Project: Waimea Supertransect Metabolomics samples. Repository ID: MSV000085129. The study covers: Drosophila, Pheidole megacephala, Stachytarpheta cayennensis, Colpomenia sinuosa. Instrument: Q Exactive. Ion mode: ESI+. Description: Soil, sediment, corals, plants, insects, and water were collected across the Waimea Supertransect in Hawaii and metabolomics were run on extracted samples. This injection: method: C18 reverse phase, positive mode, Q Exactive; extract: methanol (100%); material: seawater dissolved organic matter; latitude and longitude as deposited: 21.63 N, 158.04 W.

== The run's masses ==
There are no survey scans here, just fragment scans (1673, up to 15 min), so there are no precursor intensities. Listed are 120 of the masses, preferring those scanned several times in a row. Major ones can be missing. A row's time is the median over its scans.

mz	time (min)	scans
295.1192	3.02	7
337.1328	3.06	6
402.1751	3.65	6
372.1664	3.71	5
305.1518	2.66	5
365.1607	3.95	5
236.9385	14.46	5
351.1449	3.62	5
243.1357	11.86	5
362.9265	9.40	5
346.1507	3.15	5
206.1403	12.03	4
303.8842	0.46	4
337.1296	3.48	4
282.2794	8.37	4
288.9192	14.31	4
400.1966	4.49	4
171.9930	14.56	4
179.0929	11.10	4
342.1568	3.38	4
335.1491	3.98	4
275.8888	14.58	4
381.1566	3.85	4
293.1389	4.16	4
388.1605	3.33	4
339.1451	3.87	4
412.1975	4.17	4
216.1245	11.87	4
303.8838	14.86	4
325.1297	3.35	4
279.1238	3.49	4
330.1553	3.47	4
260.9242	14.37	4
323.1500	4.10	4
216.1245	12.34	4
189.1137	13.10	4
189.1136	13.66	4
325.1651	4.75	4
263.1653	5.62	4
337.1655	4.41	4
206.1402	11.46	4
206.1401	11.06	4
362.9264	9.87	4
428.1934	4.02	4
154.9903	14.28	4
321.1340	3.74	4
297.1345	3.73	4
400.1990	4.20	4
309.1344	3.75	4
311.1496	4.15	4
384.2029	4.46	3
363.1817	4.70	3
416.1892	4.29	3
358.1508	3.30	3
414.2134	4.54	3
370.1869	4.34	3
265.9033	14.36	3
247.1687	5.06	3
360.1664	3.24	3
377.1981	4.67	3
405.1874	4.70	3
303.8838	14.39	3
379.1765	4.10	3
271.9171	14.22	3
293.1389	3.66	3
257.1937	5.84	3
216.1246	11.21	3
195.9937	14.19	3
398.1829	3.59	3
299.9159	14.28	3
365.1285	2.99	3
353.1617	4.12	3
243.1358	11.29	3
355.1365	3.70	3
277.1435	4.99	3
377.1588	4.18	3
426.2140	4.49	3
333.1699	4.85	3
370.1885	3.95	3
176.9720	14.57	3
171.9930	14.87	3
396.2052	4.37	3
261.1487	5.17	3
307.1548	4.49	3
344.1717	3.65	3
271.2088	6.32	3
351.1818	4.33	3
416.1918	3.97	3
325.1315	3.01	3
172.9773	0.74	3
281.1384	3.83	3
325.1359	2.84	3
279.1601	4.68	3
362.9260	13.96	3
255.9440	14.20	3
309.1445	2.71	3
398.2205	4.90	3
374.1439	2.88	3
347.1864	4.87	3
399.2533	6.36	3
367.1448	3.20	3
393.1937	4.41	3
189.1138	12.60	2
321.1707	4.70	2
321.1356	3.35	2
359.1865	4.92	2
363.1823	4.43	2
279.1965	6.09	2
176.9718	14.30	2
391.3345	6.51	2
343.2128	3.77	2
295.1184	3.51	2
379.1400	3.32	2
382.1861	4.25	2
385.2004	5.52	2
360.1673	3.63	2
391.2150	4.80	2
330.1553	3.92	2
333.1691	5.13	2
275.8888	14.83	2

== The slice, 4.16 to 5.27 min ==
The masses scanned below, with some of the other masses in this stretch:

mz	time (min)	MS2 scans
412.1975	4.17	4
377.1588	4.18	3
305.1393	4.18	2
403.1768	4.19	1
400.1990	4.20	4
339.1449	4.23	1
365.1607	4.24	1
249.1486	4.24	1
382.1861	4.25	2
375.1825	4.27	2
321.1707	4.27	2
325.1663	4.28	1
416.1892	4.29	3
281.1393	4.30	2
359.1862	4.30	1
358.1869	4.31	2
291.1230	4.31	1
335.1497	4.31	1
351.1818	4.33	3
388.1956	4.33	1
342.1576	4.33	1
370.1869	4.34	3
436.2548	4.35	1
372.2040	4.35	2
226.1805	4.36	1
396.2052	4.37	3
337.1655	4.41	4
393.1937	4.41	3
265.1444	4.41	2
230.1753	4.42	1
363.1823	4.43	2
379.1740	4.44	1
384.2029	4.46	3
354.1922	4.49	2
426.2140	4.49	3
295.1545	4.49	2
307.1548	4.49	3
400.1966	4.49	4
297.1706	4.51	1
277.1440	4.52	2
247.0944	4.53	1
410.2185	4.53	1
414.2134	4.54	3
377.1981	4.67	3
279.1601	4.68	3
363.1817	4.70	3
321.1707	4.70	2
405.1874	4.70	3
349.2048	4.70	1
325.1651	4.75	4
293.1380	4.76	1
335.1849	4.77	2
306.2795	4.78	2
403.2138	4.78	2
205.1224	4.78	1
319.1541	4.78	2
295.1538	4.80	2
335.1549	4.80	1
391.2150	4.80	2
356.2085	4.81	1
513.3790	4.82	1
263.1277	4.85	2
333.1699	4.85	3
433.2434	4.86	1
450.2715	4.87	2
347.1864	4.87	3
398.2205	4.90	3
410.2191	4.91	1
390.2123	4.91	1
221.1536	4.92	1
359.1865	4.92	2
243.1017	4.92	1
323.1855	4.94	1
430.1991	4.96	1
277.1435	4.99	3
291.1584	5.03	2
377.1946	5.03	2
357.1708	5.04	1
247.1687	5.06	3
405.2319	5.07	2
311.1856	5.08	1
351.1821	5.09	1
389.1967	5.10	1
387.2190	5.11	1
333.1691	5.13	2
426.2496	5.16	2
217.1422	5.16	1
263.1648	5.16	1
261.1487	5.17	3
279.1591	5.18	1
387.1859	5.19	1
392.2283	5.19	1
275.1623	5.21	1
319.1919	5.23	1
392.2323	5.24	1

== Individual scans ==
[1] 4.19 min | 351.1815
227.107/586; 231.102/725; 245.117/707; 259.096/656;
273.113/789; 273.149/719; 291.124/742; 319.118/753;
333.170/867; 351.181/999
Tentative composition C19H27O6+. Confidence 0.80.
Peaks: 351.181 C19H27O6+ precursor; 333.170 C19H25O5+ loss of H2O; 291.124 C16H19O5+ loss of C3H8O; 273.149 C17H21O3+ loss of C2H6O3; 273.113 C16H17O4+; 245.117 C15H17O3+; 231.102 C14H15O3+

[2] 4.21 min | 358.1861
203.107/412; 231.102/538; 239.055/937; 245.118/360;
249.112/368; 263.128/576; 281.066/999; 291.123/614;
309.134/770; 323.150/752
Ion C17H28NO7+, likely [M+NH4]+ of C17H24O7; structure open. Confidence 0.97.
Peaks: 323.150 C17H23O6+ loss of H2O + NH3; 309.134 C16H21O6+; 291.123 C16H19O5+; 263.128 C15H19O4+; 249.112 C14H17O4+; 245.118 C15H17O3+; 231.102 C14H15O3+

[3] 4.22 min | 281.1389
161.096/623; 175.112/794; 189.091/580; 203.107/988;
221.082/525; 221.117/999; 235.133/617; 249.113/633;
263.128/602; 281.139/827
Ion formula C15H21O5+; adduct and structure open. Confidence 1.00.
Peaks: 281.139 C15H21O5+ precursor; 263.128 C15H19O4+ loss of H2O; 249.113 C14H17O4+ loss of CH4O; 235.133 C14H19O3+ loss of CH2O2; 221.117 C13H17O3+ loss of C2H4O2; 221.082 C12H13O4+ loss of C3H8O; 203.107 C13H15O2+ loss of C2H6O3; 189.091 C12H13O2+ loss of C3H8O3; 175.112 C12H15O+; 161.096 C11H13O+

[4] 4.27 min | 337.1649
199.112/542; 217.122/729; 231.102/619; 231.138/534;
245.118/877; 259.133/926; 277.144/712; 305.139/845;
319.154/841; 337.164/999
Ion formula C18H25O6+; adduct and structure open. Confidence 1.00.
Peaks: 337.164 C18H25O6+ precursor; 319.154 C18H23O5+ loss of H2O; 305.139 C17H21O5+ loss of CH4O; 277.144 C16H21O4+ loss of C2H4O2; 259.133 C16H19O3+ loss of C2H6O3; 245.118 C15H17O3+ loss of C3H8O3; 231.138 C15H19O2+; 231.102 C14H15O3+; 199.112 C14H15O+

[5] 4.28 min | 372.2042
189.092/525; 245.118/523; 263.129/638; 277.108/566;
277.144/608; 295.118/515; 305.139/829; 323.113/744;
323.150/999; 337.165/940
Ion C18H30NO7+, likely [M+NH4]+ of C18H26O7; structure open. Confidence 1.00.
Peaks: 337.165 C18H25O6+ loss of H2O + NH3; 323.150 C17H23O6+; 305.139 C17H21O5+; 295.118 C15H19O6+; 277.144 C16H21O4+; 277.108 C15H17O5+; 263.129 C15H19O4+; 245.118 C15H17O3+; 189.092 C12H13O2+

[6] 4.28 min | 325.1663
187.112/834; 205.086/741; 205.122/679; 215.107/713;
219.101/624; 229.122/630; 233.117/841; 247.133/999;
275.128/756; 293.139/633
Ion C17H25O6+, likely [M+H]+ of C17H24O6; structure open. Confidence 0.75.
Peaks: 293.139 C16H21O5+ loss of CH4O; 275.128 C16H19O4+; 247.133 C15H19O3+ loss of C2H6O3; 229.122 C15H17O2+; 215.107 C14H15O2+; 205.122 C13H17O2+; 205.086 C12H13O3+; 187.112 C13H15O+

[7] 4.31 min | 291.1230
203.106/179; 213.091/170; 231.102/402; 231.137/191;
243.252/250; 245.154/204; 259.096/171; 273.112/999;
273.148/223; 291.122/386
Ion formula C16H19O5+; adduct and structure open. Confidence 0.98.
Peaks: 291.122 C16H19O5+ precursor; 273.112 C16H17O4+ loss of H2O; 231.102 C14H15O3+ loss of C2H4O2; 213.091 C14H13O2+ loss of C2H6O3

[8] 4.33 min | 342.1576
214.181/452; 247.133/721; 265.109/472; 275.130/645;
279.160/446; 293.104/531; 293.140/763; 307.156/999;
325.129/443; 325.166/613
No formula scored well. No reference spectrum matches.

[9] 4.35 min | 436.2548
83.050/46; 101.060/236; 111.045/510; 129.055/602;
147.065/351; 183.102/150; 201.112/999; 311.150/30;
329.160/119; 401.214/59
Likely (AA-BD)2 linear, O=C(O)CCCCC(=O)OCCCCOC(=O)CCCCC(=O)OCCCCO (C20H34O9, [M+NH4]+). Confidence 0.82.
Ranked candidates for C20H34O9 [M+NH4]+: (AA-BD)2 linear, O=C(O)CCCCC(=O)OCCCCOC(=O)CCCCC(=O)OCCCCO (82%); other (18%)
Peaks: 201.112 C10H17O4+; 183.102 C10H15O3+; 147.065 C6H11O4+; 129.055 C6H9O3+; 111.045 C6H7O2+; 101.060 C5H9O2+; 83.050 C5H7O+

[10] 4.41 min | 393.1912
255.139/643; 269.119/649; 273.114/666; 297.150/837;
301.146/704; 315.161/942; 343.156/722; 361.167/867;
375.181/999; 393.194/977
Ion C21H29O7+, likely [M+H]+ of C21H28O7; structure open. Confidence 0.85.
Peaks: 393.194 C21H29O7+ precursor; 375.181 C21H27O6+ loss of H2O; 361.167 C20H25O6+ loss of CH4O; 343.156 C20H23O5+; 315.161 C19H23O4+ loss of C2H6O3; 301.146 C18H21O4+ loss of C3H8O3; 297.150 C19H21O3+; 273.114 C16H17O4+; 255.139 C17H19O2+

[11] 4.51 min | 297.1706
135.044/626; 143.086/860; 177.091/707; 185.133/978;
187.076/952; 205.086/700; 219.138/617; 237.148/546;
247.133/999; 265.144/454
Ion formula C16H25O5+; adduct and structure open. Confidence 1.00.
Peaks: 265.144 C15H21O4+ loss of CH4O; 247.133 C15H19O3+; 219.138 C14H19O2+ loss of C2H6O3; 185.133 C14H17+; 177.091 C11H13O2+; 143.086 C11H11+; 135.044 C8H7O2+

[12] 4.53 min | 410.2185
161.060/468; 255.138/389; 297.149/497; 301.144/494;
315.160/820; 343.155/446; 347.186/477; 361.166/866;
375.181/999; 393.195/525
Ion C21H32NO7+, likely [M+NH4]+ of C21H28O7; structure open. Confidence 0.95.
Peaks: 375.181 C21H27O6+ loss of H2O + NH3; 361.166 C20H25O6+; 347.186 C20H27O5+ loss of CH5NO2; 343.155 C20H23O5+; 315.160 C19H23O4+; 301.144 C18H21O4+; 297.149 C19H21O3+; 161.060 C10H9O2+

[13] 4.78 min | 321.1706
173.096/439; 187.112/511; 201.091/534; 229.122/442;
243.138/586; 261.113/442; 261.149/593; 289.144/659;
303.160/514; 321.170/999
Ion C18H25O5+, likely [M+H]+ of C18H24O5; structure open. Confidence 0.81.
Peaks: 321.170 C18H25O5+ precursor; 303.160 C18H23O4+ loss of H2O; 289.144 C17H21O4+ loss of CH4O; 261.149 C16H21O3+ loss of C2H4O2; 261.113 C15H17O4+ loss of C3H8O; 243.138 C16H19O2+ loss of C2H6O3; 201.091 C13H13O2+; 187.112 C13H15O+; 173.096 C12H13O+

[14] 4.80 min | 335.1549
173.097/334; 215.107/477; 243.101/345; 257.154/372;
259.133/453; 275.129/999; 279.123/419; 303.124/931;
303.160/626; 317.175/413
Likely calcium adduct ion: CaC14H30NO3Cl+. Confidence 0.57.

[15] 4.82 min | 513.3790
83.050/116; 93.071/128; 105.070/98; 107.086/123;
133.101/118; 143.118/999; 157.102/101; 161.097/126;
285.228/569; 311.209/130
By mass alone: 157.102 C12H13+, 133.101 C10H13+, 107.086 C8H11+, 105.070 C8H9+, 93.071 C7H9+, 83.050 C5H7O+. No formula scored well. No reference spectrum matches.

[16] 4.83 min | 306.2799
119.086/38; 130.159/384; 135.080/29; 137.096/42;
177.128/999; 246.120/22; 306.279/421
Ion C20H36NO+, likely [M+H]+ of C20H35NO; structure open. Confidence 0.78.
Ranked candidates for C20H35NO [M+H]+: 2-tert-butyl-6-[(dibutylamino)methyl]-4-methylphenol, CCCCN(CCCC)Cc1cc(C)cc(C(C)(C)C)c1O (34%); 2-tert-butyl-4-[(dibutylamino)methyl]-6-methylphenol, CCCCN(CCCC)Cc1cc(C)c(O)c(C(C)(C)C)c1 (4%); other (62%)
Peaks: 306.279 C20H36NO+ precursor; 177.128 C12H17O+; 137.096 C9H13O+; 130.159 C8H20N+

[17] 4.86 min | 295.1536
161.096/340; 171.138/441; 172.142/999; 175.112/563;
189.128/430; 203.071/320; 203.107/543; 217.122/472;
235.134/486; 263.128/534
Ion formula C16H23O5+; adduct and structure open. Confidence 1.00.
Peaks: 263.128 C15H19O4+ loss of CH4O; 235.134 C14H19O3+ loss of C2H4O2; 217.122 C14H17O2+ loss of C2H6O3; 203.107 C13H15O2+ loss of C3H8O3; 189.128 C13H17O+; 175.112 C12H15O+; 171.138 C10H19O2+; 161.096 C11H13O+

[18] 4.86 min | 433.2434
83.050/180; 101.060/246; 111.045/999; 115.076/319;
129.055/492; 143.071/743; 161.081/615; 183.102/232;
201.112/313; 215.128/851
Ion C21H37O9+, likely [M+H]+ of C21H36O9; structure open. Confidence 0.71.
Peaks: 215.128 C11H19O4+; 183.102 C10H15O3+; 161.081 C7H13O4+; 143.071 C7H11O3+; 129.055 C6H9O3+; 115.076 C6H11O2+; 111.045 C6H7O2+; 101.060 C5H9O2+; 83.050 C5H7O+

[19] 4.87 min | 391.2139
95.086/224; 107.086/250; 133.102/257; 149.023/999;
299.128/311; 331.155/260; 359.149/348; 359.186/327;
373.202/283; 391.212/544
Tentative composition C22H31O6+. This scan alone may not settle the call. Confidence 0.80.
Peaks: 391.212 C22H31O6+ precursor; 373.202 C22H29O5+ loss of H2O; 359.186 C21H27O5+ loss of CH4O; 331.155 C19H23O5+ loss of C3H8O; 149.023 C8H5O3+; 133.102 C10H13+; 107.086 C8H11+; 95.086 C7H11+

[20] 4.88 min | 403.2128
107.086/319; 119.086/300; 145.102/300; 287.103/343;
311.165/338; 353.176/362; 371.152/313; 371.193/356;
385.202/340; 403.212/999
Tentative composition C23H31O6+. Confidence 0.82.
Peaks: 403.212 C23H31O6+ precursor; 385.202 C23H29O5+ loss of H2O; 353.176 C22H25O4+; 311.165 C20H23O3+ loss of C3H8O3; 145.102 C11H13+; 119.086 C9H11+; 107.086 C8H11+

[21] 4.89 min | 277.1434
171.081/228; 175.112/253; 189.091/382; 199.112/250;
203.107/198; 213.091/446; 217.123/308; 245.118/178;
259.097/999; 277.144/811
Ion formula C16H21O4+; adduct and structure open. Confidence 1.00.
Peaks: 277.144 C16H21O4+ precursor; 245.118 C15H17O3+ loss of CH4O; 217.123 C14H17O2+ loss of C2H4O2; 213.091 C14H13O2+; 203.107 C13H15O2+ loss of C3H6O2; 199.112 C14H15O+ loss of C2H6O3; 189.091 C12H13O2+ loss of C4H8O2; 175.112 C12H15O+; 171.081 C12H11O+

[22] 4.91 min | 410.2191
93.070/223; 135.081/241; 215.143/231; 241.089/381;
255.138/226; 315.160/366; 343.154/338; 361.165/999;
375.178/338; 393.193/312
Ion C21H32NO7+, likely [M+NH4]+ of C21H28O7; structure open. Confidence 0.95.
Peaks: 393.193 C21H29O7+ loss of NH3; 361.165 C20H25O6+; 343.154 C20H23O5+; 315.160 C19H23O4+; 215.143 C15H19O+; 135.081 C9H11O+; 93.070 C7H9+

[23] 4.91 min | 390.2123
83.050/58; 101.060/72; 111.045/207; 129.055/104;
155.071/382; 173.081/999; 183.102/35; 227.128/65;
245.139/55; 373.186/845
Ion C18H32NO8+, likely [M+NH4]+ of C18H28O8; structure open. Confidence 1.00.
Ranked candidates for C18H28O8 [M+NH4]+: O=C1CCCCC(=O)OCCOC(=O)CCCCC(=O)OCCCCO1 (in silico) (11%); other (89%)
Peaks: 373.186 C18H29O8+ loss of NH3; 245.139 C12H21O5+; 227.128 C12H19O4+; 173.081 C8H13O4+; 155.071 C8H11O3+; 129.055 C6H9O3+; 111.045 C6H7O2+; 101.060 C5H9O2+; 83.050 C5H7O+

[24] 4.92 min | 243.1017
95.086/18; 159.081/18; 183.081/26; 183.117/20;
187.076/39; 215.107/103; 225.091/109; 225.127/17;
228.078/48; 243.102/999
Ion formula C15H15O3+; adduct and structure open. Confidence 1.00.
Peaks: 243.102 C15H15O3+ precursor; 228.078 C14H12O3+•; 225.091 C15H13O2+ loss of H2O; 215.107 C14H15O2+ loss of CO; 187.076 C12H11O2+ loss of C3H4O; 183.081 C13H11O+ loss of C2H4O2; 159.081 C11H11O+ loss of C4H4O2; 95.086 C7H11+

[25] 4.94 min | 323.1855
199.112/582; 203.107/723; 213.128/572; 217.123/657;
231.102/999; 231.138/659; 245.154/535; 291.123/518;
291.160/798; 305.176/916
Ion formula C18H27O5+; adduct and structure open. Confidence 0.98.
Peaks: 305.176 C18H25O4+ loss of H2O; 291.160 C17H23O4+ loss of CH4O; 245.154 C16H21O2+ loss of C2H6O3; 217.123 C14H17O2+; 213.128 C15H17O+; 203.107 C13H15O2+

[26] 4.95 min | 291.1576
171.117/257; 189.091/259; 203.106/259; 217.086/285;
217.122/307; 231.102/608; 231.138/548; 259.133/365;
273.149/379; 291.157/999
Mass differences fit H2O to 273.149, CH4O to 259.133, C2H4O2 to 231.138. No formula scored well. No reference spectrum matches.

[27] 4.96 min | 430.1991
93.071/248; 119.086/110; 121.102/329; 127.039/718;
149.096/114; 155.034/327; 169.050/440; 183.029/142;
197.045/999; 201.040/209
By mass alone: 121.102 C9H13+, 119.086 C9H11+, 93.071 C7H9+. No formula scored well. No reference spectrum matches.

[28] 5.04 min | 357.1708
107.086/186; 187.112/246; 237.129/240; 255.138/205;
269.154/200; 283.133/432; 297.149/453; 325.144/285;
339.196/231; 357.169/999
Candidate ion formulas, none certain: C21H25O5+, score 0.85. Assuming C21H25O5+: assigned ions: 325.144 C20H21O4+, 297.149 C19H21O3+, 283.133 C18H19O3+, 269.154 C18H21O2+, 255.138 C17H19O2+, 237.129 C17H17O+, 187.112 C13H15O+, 107.086 C8H11+. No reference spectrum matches.

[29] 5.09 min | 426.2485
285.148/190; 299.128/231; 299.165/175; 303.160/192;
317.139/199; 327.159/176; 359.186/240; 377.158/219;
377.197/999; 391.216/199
Ion C22H36NO7+, likely [M+NH4]+ of C22H32O7; structure open. Confidence 0.94.
Peaks: 377.197 C21H29O6+; 359.186 C21H27O5+; 327.159 C20H23O4+; 299.165 C19H23O3+

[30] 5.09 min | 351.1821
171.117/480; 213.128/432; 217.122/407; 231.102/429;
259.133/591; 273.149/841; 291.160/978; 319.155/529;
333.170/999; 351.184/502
Ion C19H27O6+, likely [M+H]+ of C19H26O6; structure open. Confidence 0.84.
Peaks: 351.184 C19H27O6+ precursor; 333.170 C19H25O5+ loss of H2O; 319.155 C18H23O5+ loss of CH4O; 291.160 C17H23O4+ loss of C2H4O2; 273.149 C17H21O3+ loss of C2H6O3; 231.102 C14H15O3+; 217.122 C14H17O2+; 213.128 C15H17O+; 171.117 C13H15+

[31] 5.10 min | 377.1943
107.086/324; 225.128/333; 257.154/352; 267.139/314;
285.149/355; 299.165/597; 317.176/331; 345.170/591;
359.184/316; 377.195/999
Ion C21H29O6+, likely [M+H]+ of C21H28O6; structure open. Confidence 0.85.
Peaks: 377.195 C21H29O6+ precursor; 345.170 C20H25O5+ loss of CH4O; 317.176 C19H25O4+ loss of C2H4O2; 299.165 C19H23O3+ loss of C2H6O3; 285.149 C18H21O3+ loss of C3H8O3; 267.139 C18H19O2+; 257.154 C17H21O2+; 225.128 C16H17O+; 107.086 C8H11+

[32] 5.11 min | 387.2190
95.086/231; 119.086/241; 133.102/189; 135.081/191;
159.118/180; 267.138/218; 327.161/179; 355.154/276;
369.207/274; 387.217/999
Tentative composition C23H31O5+. This scan alone may not settle the call. Confidence 0.69.
Peaks: 387.217 C23H31O5+ precursor; 369.207 C23H29O4+ loss of H2O; 327.161 C20H23O4+ loss of C3H8O; 267.138 C18H19O2+; 159.118 C12H15+; 135.081 C9H11O+; 133.102 C10H13+; 119.086 C9H11+; 95.086 C7H11+

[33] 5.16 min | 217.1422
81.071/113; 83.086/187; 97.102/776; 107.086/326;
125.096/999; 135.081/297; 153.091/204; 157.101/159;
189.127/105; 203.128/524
Tentatively Dimethyl azelate, COC(=O)CCCCCCCC(=O)OC (C11H20O4, [M+H]+). Confidence 0.69.
Ranked candidates for C11H20O4 [M+H]+: Dimethyl azelate, COC(=O)CCCCCCCC(=O)OC (69%); 10-Methoxy-10-oxodecanoic acid, COC(=O)CCCCCCCCC(=O)O (4%); other (27%)
Peaks: 203.128 C10H19O4+ loss of CH2; 153.091 C9H13O2+; 135.081 C9H11O+; 125.096 C8H13O+ loss of C3H8O3; 107.086 C8H11+; 97.102 C7H13+; 83.086 C6H11+; 81.071 C6H9+

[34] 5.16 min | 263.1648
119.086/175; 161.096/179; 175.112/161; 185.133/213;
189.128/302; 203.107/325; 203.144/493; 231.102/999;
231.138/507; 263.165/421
Ion formula C16H23O3+; adduct and structure open. Confidence 1.00.
Peaks: 263.165 C16H23O3+ precursor; 203.144 C14H19O+ loss of C2H4O2; 203.107 C13H15O2+ loss of C3H8O; 189.128 C13H17O+ loss of C3H6O2; 185.133 C14H17+ loss of C2H6O3; 175.112 C12H15O+ loss of C4H8O2; 161.096 C11H13O+; 119.086 C9H11+

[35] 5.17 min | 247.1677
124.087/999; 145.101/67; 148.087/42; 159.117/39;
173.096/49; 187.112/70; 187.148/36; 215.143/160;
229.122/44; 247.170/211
Ion formula C16H23O2+; adduct and structure open.

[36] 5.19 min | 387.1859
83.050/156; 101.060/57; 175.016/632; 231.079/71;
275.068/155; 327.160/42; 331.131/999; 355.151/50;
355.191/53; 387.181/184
By mass alone: 101.060 C5H9O2+, 83.050 C5H7O+. No formula scored well. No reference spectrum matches.

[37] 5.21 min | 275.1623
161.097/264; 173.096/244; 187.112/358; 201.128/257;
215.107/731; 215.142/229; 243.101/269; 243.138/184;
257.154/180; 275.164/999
Mass differences fit H2O to 257.154, C2H4O2 to 215.142. No formula scored well. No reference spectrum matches.

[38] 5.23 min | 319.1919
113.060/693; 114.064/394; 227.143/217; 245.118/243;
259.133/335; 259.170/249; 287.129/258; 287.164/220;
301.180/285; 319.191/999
Ion formula C19H27O4+; adduct and structure open. Confidence 1.00.
Peaks: 319.191 C19H27O4+ precursor; 301.180 C19H25O3+ loss of H2O; 287.164 C18H23O3+ loss of CH4O; 259.170 C17H23O2+ loss of C2H4O2; 259.133 C16H19O3+ loss of C3H8O; 245.118 C15H17O3+ loss of C4H10O; 113.060 C6H9O2+

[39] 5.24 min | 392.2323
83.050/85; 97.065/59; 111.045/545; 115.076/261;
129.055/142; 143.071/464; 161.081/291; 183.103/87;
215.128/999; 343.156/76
By mass alone: 115.076 C6H11O2+, 111.045 C6H7O2+, 97.065 C6H9O+, 83.050 C5H7O+. No formula scored well. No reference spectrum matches.

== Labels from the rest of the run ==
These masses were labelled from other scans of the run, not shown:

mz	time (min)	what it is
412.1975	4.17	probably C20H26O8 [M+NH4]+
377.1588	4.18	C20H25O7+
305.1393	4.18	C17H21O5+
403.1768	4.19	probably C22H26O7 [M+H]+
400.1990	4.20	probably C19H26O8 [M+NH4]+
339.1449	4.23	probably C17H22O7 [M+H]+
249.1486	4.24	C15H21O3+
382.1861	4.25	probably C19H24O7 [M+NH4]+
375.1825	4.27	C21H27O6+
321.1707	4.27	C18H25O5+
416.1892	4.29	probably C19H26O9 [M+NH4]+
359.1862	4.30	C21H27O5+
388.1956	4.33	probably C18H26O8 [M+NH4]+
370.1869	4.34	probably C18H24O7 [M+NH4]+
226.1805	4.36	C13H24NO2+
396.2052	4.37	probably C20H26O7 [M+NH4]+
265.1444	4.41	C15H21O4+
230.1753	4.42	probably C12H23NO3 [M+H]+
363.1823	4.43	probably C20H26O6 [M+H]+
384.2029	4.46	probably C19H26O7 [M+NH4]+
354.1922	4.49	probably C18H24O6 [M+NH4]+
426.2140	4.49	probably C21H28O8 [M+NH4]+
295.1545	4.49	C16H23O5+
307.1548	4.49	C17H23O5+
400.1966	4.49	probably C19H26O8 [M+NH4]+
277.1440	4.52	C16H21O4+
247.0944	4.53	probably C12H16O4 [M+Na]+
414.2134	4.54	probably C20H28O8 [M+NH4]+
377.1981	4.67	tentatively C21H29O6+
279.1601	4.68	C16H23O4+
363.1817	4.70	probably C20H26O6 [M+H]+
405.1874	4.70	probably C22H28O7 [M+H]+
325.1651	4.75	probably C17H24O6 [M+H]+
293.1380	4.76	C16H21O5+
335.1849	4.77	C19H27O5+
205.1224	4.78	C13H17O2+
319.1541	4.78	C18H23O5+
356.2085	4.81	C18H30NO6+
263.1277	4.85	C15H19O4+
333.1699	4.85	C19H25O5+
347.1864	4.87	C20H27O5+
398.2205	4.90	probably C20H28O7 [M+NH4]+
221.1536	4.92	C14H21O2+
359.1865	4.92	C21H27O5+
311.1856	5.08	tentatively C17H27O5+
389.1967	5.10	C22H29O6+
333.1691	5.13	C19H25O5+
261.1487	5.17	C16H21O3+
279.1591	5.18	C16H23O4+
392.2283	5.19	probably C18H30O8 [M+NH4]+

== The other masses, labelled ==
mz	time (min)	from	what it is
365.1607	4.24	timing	probably [M+H]+ of the molecule that gives 382.1861 (C19H24O7)
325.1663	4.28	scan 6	probably C17H24O6 [M+H]+
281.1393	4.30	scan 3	C15H21O5+
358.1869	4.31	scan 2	probably C17H24O7 [M+NH4]+
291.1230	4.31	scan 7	C16H19O5+
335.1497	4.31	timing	probably [M+H-H2O]+ of the molecule that gives 370.1869 (C18H24O7)
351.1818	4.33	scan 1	tentatively C19H27O6+
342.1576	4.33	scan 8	unlabelled
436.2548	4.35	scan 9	likely (AA-BD)2 linear, C20H34O9 [M+NH4]+, usually a lab contaminant
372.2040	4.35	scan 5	probably C18H26O7 [M+NH4]+
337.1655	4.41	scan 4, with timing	probably [M+H-H2O]+ of the molecule that gives 372.2040 (C18H26O7)
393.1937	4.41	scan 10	probably C21H28O7 [M+H]+
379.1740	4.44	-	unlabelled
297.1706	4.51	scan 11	C16H25O5+
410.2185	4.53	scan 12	probably C21H28O7 [M+NH4]+
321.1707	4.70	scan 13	probably C18H24O5 [M+H]+
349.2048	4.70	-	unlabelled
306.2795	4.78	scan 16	probably C20H35NO [M+H]+
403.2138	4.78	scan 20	tentatively C23H31O6+
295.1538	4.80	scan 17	C16H23O5+
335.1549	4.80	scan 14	probably a calcium adduct ion
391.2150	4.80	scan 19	tentatively C22H31O6+
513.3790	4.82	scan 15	unlabelled
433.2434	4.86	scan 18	probably C21H36O9 [M+H]+
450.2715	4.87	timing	probably [M+NH4]+ of the molecule that gives 433.2434 (C21H36O9)
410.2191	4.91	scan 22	probably C21H28O7 [M+NH4]+
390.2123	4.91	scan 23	probably C18H28O8 [M+NH4]+
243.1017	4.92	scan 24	C15H15O3+
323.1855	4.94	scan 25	C18H27O5+
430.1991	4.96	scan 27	unlabelled
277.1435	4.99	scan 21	C16H21O4+
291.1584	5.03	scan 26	unlabelled
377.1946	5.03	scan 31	probably C21H28O6 [M+H]+
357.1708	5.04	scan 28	unlabelled
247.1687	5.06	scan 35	probably C16H23O2+
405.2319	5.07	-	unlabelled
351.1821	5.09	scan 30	probably C19H26O6 [M+H]+
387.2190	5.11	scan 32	tentatively C23H31O5+
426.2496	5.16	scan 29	probably C22H32O7 [M+NH4]+
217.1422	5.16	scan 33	tentatively Dimethyl azelate, C11H20O4 [M+H]+
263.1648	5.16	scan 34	C16H23O3+
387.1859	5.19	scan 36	unlabelled
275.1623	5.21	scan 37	unlabelled
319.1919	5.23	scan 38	C19H27O4+
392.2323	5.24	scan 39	unlabelled

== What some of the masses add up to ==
- At 4.25 min, 2 masses probably come from one molecule, C19H24O7: 382.1861 [M+NH4]+ and 365.1607 [M+H]+.
- At 4.34 min, 2 masses probably come from one molecule, C18H24O7: 370.1869 [M+NH4]+ and 335.1497 [M+H-H2O]+.
- At 4.35 min, 2 masses probably come from one molecule, C18H26O7: 372.2040 [M+NH4]+ and 337.1655 [M+H-H2O]+.
- At 4.86 min, 2 masses probably come from one molecule, C21H36O9: 433.2434 [M+H]+ and 450.2715 [M+NH4]+.